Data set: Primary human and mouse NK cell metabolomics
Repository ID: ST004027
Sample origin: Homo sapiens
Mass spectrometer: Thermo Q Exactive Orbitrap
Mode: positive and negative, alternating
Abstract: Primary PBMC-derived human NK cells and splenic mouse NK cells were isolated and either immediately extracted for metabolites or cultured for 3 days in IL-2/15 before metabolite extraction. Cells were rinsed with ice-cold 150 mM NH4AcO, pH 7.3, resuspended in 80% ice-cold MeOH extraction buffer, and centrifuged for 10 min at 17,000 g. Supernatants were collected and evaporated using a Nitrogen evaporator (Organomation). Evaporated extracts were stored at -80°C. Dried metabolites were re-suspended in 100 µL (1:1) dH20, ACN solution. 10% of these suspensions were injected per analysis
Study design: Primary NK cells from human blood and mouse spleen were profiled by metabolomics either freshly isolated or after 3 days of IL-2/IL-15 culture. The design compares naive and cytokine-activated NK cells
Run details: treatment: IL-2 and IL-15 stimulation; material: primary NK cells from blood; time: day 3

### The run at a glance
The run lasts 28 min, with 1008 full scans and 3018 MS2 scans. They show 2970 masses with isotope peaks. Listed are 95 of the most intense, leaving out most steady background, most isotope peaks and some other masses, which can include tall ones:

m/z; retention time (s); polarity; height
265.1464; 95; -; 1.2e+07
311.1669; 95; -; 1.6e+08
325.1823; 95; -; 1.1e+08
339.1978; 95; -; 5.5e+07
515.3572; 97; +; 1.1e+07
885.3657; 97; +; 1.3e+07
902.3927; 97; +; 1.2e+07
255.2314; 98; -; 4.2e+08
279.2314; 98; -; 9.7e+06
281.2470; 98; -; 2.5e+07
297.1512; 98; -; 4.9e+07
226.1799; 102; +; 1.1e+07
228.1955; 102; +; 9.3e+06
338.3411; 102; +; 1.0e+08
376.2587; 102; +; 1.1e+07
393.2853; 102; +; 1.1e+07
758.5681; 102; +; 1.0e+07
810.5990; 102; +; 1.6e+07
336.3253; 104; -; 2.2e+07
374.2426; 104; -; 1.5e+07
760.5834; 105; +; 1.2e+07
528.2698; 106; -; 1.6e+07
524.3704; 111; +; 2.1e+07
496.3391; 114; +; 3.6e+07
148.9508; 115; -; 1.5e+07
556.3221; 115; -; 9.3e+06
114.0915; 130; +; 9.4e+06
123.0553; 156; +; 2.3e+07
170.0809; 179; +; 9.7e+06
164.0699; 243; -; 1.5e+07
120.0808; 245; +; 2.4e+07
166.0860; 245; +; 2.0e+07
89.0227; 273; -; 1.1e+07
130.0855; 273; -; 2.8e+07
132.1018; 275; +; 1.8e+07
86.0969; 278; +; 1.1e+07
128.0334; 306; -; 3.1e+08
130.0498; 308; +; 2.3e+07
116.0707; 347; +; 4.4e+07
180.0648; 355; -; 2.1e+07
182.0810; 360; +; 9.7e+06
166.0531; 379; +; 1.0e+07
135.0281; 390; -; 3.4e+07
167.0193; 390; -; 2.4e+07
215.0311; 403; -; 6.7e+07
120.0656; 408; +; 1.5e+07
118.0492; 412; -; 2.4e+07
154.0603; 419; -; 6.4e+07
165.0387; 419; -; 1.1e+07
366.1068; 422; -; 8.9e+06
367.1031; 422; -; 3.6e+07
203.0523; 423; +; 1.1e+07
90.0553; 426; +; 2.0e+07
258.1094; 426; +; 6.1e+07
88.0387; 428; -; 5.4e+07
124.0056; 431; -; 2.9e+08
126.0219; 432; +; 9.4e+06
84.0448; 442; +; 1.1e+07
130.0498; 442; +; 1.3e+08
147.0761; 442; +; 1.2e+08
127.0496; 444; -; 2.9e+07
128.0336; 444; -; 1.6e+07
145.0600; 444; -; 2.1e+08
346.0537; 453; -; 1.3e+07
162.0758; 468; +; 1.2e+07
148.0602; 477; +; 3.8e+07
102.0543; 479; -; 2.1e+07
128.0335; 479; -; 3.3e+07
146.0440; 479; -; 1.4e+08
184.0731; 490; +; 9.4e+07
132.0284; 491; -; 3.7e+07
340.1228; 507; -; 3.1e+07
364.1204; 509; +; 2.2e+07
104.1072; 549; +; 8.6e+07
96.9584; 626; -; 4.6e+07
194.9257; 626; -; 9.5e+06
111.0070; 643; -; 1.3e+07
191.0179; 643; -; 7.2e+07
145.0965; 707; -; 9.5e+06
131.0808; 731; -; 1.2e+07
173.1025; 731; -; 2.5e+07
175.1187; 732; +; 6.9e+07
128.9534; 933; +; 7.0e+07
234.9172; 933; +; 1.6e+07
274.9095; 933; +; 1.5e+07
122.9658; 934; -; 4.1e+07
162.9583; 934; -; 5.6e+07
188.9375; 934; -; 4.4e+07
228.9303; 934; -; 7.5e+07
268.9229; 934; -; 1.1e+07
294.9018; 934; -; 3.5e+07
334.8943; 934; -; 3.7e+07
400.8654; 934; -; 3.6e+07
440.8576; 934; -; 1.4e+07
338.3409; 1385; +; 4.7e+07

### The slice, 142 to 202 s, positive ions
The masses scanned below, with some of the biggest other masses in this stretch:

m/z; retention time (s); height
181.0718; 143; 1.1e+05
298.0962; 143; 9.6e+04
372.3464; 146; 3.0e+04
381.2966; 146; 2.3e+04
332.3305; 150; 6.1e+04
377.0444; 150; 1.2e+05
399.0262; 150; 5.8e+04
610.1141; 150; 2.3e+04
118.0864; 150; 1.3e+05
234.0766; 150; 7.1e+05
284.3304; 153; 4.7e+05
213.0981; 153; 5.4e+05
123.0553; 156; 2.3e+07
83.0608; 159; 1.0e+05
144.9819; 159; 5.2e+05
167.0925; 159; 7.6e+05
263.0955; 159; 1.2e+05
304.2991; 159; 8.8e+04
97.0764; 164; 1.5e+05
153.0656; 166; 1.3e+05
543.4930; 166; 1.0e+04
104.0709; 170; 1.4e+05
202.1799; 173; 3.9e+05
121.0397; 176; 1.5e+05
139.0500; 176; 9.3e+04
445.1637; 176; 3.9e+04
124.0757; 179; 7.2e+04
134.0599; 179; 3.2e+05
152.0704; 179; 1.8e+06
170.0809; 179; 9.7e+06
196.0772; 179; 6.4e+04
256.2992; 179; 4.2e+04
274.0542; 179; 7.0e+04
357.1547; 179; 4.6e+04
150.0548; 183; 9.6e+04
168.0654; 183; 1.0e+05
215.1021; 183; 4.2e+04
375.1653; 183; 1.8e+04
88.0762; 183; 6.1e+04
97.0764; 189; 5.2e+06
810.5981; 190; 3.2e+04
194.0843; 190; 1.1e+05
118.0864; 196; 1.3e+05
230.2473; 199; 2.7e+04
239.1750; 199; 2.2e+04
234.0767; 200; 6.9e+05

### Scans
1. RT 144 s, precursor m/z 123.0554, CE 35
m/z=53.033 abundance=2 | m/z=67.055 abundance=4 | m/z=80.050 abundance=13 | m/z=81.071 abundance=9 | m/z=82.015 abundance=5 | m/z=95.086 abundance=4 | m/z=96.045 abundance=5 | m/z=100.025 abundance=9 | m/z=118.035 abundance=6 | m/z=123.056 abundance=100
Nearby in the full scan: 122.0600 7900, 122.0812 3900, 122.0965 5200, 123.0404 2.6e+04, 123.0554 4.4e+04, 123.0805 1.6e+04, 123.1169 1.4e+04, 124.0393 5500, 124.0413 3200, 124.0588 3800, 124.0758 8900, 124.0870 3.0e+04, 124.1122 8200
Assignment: [M+H]+ of C6H6N2O; a weak lead is Nicotinamide, NC(=O)c1cccnc1 or something close to it. The spectrum may be mixed.

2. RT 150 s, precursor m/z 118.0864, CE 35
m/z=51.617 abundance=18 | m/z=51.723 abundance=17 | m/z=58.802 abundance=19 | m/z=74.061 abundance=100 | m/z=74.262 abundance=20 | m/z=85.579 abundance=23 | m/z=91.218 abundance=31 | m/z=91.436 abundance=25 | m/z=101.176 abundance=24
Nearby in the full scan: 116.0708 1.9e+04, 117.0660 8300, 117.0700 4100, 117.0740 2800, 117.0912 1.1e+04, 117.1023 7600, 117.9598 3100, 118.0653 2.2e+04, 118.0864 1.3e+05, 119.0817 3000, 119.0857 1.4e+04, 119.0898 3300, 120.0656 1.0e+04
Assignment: The ion is C5H12NO2+. This scan alone may not settle the call. Some main peaks are unassigned, so the spectrum may be mixed.

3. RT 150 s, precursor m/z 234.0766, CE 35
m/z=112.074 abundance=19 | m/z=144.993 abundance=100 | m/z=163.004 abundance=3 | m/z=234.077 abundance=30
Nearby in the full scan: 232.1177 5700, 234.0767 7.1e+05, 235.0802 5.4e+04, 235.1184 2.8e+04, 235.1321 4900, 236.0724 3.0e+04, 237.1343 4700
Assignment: Likely formula C7H17NO4S ([M+Na]+, ion C7H17NNaO4S+). Likely class: Organic sulfonic acids and derivatives.
Annotated peaks:
234.077: C7H17NNaO4S+ (precursor)
144.993: C3H6NaO3S+ (C4H11NO lost)
112.074: C4H11NNaO+
Candidates for C7H17NO4S [M+Na]+, with the chance of each:
C[N+](C)(CCO)CCCS(=O)(=O)[O-] 0.33
not listed 0.67

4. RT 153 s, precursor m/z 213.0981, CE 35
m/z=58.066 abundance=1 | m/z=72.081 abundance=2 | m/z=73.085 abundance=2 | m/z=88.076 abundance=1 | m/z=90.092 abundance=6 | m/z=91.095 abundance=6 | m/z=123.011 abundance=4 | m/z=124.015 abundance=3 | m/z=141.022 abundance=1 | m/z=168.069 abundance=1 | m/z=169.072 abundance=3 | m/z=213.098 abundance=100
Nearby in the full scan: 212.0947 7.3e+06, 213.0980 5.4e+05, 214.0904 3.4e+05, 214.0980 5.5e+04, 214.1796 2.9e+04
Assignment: The ion is C7H18NO4S+. Likely class: Organic sulfonic acids and derivatives. The selected precursor is its M+1 isotope peak.

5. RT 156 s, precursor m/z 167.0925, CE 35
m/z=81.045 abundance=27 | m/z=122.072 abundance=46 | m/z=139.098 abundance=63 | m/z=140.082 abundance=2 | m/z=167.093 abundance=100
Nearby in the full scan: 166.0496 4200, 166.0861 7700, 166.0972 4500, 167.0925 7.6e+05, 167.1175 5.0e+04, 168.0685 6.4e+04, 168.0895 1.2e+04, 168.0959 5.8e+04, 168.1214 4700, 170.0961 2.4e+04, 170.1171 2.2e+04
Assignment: [M+H]+ of C7H10N4O; best candidate, uncertain: 4-amino-5-formamidomethyl-2-methylpyrimidine, Cc1ncc(CNC=O)c(N)n1.
Annotated peaks:
167.093: C7H11N4O+ (precursor)
139.098: C6H11N4+ (CO lost)
122.072: C6H8N3+ (CH3NO lost)
81.045: C4H5N2+ (C3H6N2O lost)
Candidates for C7H10N4O [M+H]+, with the chance of each:
4-amino-5-formamidomethyl-2-methylpyrimidine, Cc1ncc(CNC=O)c(N)n1 0.63
not listed 0.37

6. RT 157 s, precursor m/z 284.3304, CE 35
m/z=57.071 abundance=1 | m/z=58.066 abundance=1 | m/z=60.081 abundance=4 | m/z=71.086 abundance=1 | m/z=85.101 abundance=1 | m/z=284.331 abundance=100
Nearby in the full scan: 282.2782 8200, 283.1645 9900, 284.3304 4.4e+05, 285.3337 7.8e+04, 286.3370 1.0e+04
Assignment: Likely formula C19H42N ([M]+, ion C19H42N+). Likely class: Organonitrogen compounds.
Annotated peaks:
284.331: C19H42N+ (precursor)
85.101: C6H13+
71.086: C5H11+
60.081: C3H10N+
58.066: C3H8N+
57.071: C4H9+
Candidates for C19H42N [M]+, with the chance of each:
cetrimonium, CCCCCCCCCCCCCCCC[N+](C)(C)C 0.18
not listed 0.82

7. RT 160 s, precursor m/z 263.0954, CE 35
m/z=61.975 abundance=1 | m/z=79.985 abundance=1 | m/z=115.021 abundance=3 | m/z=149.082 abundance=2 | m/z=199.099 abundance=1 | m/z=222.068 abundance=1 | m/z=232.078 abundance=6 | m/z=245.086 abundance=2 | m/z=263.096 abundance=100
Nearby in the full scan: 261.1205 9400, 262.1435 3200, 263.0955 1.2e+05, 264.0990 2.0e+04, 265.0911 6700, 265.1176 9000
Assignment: Best structure, with high confidence: Thiochrome, CC1=C(CCO)SC2=Nc3nc(C)ncc3CN21 (C12H14N4OS, [M+H]+). Likely class: Diazines.
Annotated peaks:
263.096: C12H15N4OS+ (precursor)
245.086: C12H13N4S+ (H2O lost)
199.099: C11H11N4+ (CH4OS lost)
149.082: C7H9N4+
115.021: C5H7OS+
Candidates for C12H14N4OS [M+H]+, with the chance of each:
Thiochrome, CC1=C(CCO)SC2=Nc3nc(C)ncc3CN21 0.93
not listed 0.07

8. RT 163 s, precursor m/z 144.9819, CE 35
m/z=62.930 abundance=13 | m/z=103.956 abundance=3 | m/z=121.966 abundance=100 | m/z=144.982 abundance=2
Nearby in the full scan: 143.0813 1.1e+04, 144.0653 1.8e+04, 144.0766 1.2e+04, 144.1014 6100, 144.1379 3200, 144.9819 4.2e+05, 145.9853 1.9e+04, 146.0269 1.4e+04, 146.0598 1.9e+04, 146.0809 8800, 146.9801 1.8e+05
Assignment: Reads as inorganic or metal-containing ion.

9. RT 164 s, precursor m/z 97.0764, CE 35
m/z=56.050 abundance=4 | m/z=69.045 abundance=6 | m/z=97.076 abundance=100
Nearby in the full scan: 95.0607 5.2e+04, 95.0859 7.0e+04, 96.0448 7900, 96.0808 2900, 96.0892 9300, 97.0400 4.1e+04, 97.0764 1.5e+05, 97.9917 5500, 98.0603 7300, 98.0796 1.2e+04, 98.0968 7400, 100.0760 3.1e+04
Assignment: The ion is C5H9N2+.
Annotated peaks:
97.076: C5H9N2+ (precursor)
69.045: C3H5N2+ (C2H4 lost)
56.050: C3H6N+ (C2H3N lost)

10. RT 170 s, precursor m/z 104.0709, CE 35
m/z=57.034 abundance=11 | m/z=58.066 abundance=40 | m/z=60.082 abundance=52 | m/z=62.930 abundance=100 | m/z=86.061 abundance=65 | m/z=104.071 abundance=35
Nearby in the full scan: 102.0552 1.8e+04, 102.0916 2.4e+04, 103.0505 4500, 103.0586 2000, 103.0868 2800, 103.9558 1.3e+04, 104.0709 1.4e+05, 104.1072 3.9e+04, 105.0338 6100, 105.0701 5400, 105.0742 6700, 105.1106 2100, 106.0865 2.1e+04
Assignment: Likely formula C4H9NO2 ([M+H]+, ion C4H10NO2+).
Annotated peaks:
104.071: C4H10NO2+ (precursor)
86.061: C4H8NO+ (H2O lost)
60.082: C3H10N+ (CO2 lost)
58.066: C3H8N+ (CH2O2 lost)
57.034: C3H5O+ (CH5NO lost)

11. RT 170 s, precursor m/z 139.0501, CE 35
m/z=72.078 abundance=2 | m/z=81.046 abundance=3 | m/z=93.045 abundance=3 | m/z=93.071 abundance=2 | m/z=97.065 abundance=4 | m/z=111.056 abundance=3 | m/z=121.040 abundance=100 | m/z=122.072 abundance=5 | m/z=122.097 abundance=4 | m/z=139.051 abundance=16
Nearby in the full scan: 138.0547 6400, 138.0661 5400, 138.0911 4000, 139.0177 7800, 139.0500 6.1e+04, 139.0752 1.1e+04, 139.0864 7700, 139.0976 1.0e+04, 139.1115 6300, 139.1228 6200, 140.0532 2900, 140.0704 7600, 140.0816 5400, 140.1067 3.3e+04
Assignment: [M+H]+ of C6H6N2O2, probably Urocanic acid, O=C(O)C=Cc1cnc[nH]1. Likely class: Azoles. This scan alone may not settle the call.
Annotated peaks:
139.051: C6H7N2O2+ (precursor)
121.040: C6H5N2O+ (H2O lost)
Candidates for C6H6N2O2 [M+H]+, with the chance of each:
Urocanic acid, O=C(O)C=Cc1cnc[nH]1 0.75
not listed 0.25

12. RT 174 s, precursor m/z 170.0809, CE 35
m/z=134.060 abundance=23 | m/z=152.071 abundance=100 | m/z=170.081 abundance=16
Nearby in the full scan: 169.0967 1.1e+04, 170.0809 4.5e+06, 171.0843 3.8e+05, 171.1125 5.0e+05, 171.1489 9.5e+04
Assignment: [M+H]+ of C8H11NO3; best candidate, uncertain: pyridoxine, Cc1ncc(CO)c(CO)c1O. Likely class: Pyridines and derivatives.
Annotated peaks:
170.081: C8H12NO3+ (precursor)
152.071: C8H10NO2+ (H2O lost)
134.060: C8H8NO+ (2 H2O lost)
Candidates for C8H11NO3 [M+H]+, with the chance of each:
pyridoxine, Cc1ncc(CO)c(CO)c1O 0.67
5,6-bis(hydroxymethyl)-2-methylpyridin-3-ol, Cc1nc(CO)c(CO)cc1O 0.03
[4,5-bis(hydroxymethyl)-3-pyridinyl]methanol, OCc1cncc(CO)c1CO 0.03
not listed 0.27

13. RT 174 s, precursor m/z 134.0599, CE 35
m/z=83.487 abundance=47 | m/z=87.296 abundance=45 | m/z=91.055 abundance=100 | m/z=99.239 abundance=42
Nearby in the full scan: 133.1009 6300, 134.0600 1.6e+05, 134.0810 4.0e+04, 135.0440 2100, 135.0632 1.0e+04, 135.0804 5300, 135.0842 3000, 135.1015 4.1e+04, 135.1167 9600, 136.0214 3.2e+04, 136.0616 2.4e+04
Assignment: Appears at about the same time as scan 12, which has this ion among its fragments, so it may be a piece formed before the scan. From this scan alone: The ion is C8H8NO+. Possibly formed in the source. Some main peaks are unassigned, so the spectrum may be mixed.

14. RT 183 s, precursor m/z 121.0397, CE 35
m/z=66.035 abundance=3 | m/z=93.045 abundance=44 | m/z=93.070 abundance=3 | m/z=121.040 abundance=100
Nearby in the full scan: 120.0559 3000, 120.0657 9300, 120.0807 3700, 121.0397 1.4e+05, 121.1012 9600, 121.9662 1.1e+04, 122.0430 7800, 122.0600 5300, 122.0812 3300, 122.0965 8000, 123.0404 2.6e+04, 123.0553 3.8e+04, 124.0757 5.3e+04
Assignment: This mass peaks at the same time as that of scan 11, and the two masses fit one molecule, C6H6N2O2, as [M+H]+ there and [M+H-H2O]+ here. So this ion is probably C6H5N2O+.
Annotated peaks:
121.040: C6H5N2O+ (precursor)
93.045: C5H5N2+ (CO lost)
66.035: C4H4N+ (C2HNO lost)

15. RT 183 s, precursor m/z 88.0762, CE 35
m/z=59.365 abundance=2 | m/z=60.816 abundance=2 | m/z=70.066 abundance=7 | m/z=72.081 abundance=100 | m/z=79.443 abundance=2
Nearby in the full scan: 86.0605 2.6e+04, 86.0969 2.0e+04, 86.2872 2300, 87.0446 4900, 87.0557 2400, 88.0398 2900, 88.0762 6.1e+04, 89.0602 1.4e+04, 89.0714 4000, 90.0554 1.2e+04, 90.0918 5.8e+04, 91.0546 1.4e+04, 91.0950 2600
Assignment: The ion is C4H10NO+. Possibly formed in the source.

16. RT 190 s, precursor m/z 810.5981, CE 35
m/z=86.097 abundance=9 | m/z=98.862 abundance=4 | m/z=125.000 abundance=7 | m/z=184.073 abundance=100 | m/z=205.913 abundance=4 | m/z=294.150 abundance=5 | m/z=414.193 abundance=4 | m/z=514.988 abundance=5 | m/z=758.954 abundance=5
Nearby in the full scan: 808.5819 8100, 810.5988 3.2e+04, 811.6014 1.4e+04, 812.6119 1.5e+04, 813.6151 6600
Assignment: Lipid: PC 38:4 (C46H84NO8P, [M+H]+).
Annotated peaks:
294.150: C19H20NO2+
184.073: C5H15NO4P+
125.000: C2H6O4P+
86.097: C5H12N+

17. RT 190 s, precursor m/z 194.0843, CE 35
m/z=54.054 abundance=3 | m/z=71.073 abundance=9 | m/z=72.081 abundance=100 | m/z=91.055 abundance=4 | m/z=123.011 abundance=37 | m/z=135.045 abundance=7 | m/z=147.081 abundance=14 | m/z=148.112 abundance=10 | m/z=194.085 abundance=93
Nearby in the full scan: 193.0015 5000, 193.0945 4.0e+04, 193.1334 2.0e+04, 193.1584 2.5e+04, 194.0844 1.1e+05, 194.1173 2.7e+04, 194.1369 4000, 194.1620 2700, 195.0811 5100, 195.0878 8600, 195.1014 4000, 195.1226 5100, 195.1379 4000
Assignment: [M+H-H2O]+ of C7H17NO4S; a weak lead is 3-[2-hydroxypropyl(methyl)amino]propane-1-sulfonic acid, CC(O)CN(C)CCCS(=O)(=O)O or something close to it.
Annotated peaks:
194.085: C7H16NO3S+ (precursor)
123.011: C3H7O3S+ (C4H9N lost)
72.081: C4H10N+
Candidates for C7H17NO4S [M+H-H2O]+, with the chance of each:
3-[2-hydroxypropyl(methyl)amino]propane-1-sulfonic acid, CC(O)CN(C)CCCS(=O)(=O)O 0.27
C[N+](C)(CCO)CCCS(=O)(=O)[O-] 0.03
not listed 0.70

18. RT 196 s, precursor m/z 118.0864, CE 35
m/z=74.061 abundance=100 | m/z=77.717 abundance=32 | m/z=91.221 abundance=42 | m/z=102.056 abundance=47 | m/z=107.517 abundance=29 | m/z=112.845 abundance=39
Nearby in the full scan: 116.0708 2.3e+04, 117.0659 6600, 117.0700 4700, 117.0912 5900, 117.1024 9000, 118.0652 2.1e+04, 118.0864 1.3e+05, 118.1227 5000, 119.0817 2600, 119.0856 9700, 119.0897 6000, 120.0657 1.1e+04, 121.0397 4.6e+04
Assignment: The ion is C5H12NO2+.
Annotated peaks:
102.056: C4H8NO2+ (CH4 lost)
74.061: C3H8NO+ (C2H4O lost)

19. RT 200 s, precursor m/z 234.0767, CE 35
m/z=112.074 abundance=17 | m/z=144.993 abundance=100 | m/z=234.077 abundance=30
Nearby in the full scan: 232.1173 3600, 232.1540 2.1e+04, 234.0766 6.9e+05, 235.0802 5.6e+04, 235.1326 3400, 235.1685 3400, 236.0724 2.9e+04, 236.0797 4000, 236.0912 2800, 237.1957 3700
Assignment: Likely formula C7H17NO4S ([M+Na]+, ion C7H17NNaO4S+). Likely class: Organic sulfonic acids and derivatives. This scan alone may not settle the call.
Annotated peaks:
234.077: C7H17NNaO4S+ (precursor)
144.993: C3H6NaO3S+ (C4H11NO lost)
112.074: C4H11NNaO+
Candidates for C7H17NO4S [M+Na]+, with the chance of each:
C[N+](C)(CCO)CCCS(=O)(=O)[O-] 0.43
not listed 0.57

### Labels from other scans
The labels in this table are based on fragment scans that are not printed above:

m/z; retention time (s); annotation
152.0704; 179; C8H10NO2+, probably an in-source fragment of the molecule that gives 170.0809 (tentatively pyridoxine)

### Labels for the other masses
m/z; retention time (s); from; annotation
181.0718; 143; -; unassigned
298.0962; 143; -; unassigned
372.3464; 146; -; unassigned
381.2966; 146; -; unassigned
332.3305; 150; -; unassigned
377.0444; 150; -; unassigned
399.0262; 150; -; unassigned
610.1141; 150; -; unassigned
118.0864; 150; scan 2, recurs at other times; probably C5H12NO2+ (the spectrum may be mixed) (perhaps background, or a peak's tail)
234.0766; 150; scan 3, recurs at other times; probably C7H17NO4S [M+Na]+ (perhaps background, or a peak's tail)
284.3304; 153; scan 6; probably C19H42N [M]+
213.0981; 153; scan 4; perhaps an isotope peak of C7H18NO4S+
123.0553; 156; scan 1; tentatively Nicotinamide or an isomer, C6H6N2O [M+H]+ (the spectrum may be mixed)
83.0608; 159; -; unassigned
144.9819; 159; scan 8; probably an inorganic or metal-containing ion
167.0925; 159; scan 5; tentatively 4-amino-5-formamidomethyl-2-methylpyrimidine, C7H10N4O [M+H]+
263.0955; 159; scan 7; Thiochrome, C12H14N4OS [M+H]+
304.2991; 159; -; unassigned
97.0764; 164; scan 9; C5H9N2+
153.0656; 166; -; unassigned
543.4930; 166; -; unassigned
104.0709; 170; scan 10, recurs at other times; probably C4H9NO2 [M+H]+ (perhaps background, or a peak's tail)
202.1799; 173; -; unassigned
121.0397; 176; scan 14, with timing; probably [M+H-H2O]+ of the molecule that gives 139.0500 (likely Urocanic acid)
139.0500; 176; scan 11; likely Urocanic acid, C6H6N2O2 [M+H]+
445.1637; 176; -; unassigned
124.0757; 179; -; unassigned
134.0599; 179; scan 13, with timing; C8H8NO+, probably an in-source fragment of the molecule that gives 170.0809 (tentatively pyridoxine)
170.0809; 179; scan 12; tentatively pyridoxine, C8H11NO3 [M+H]+
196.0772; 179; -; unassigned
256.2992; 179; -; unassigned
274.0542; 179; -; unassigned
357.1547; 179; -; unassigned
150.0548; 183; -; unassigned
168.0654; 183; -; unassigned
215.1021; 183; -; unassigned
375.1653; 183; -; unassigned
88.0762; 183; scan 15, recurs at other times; probably C4H10NO+ (perhaps background, or a peak's tail)
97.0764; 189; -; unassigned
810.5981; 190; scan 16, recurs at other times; PC 38:4, C46H84NO8P [M+H]+ (perhaps background, or a peak's tail)
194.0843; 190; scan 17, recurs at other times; tentatively 3-[2-hydroxypropyl(methyl)amino]propane-1-sulfonic acid or an isomer, C7H17NO4S [M+H-H2O]+, usually a lab contaminant (perhaps background, or a peak's tail)
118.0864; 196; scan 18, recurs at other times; C5H12NO2+ (perhaps background, or a peak's tail)
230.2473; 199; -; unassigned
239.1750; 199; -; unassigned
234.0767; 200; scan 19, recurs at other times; probably C7H17NO4S [M+Na]+ (perhaps background, or a peak's tail)

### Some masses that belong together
- At 176 s, 2 masses probably come from one molecule, likely Urocanic acid (C6H6N2O2): 139.0500 [M+H]+ and 121.0397 [M+H-H2O]+.
- At 179 s, 3 masses probably come from one molecule, tentatively pyridoxine (C8H11NO3): 170.0809 [M+H]+, 134.0599 fragment and 152.0704 fragment.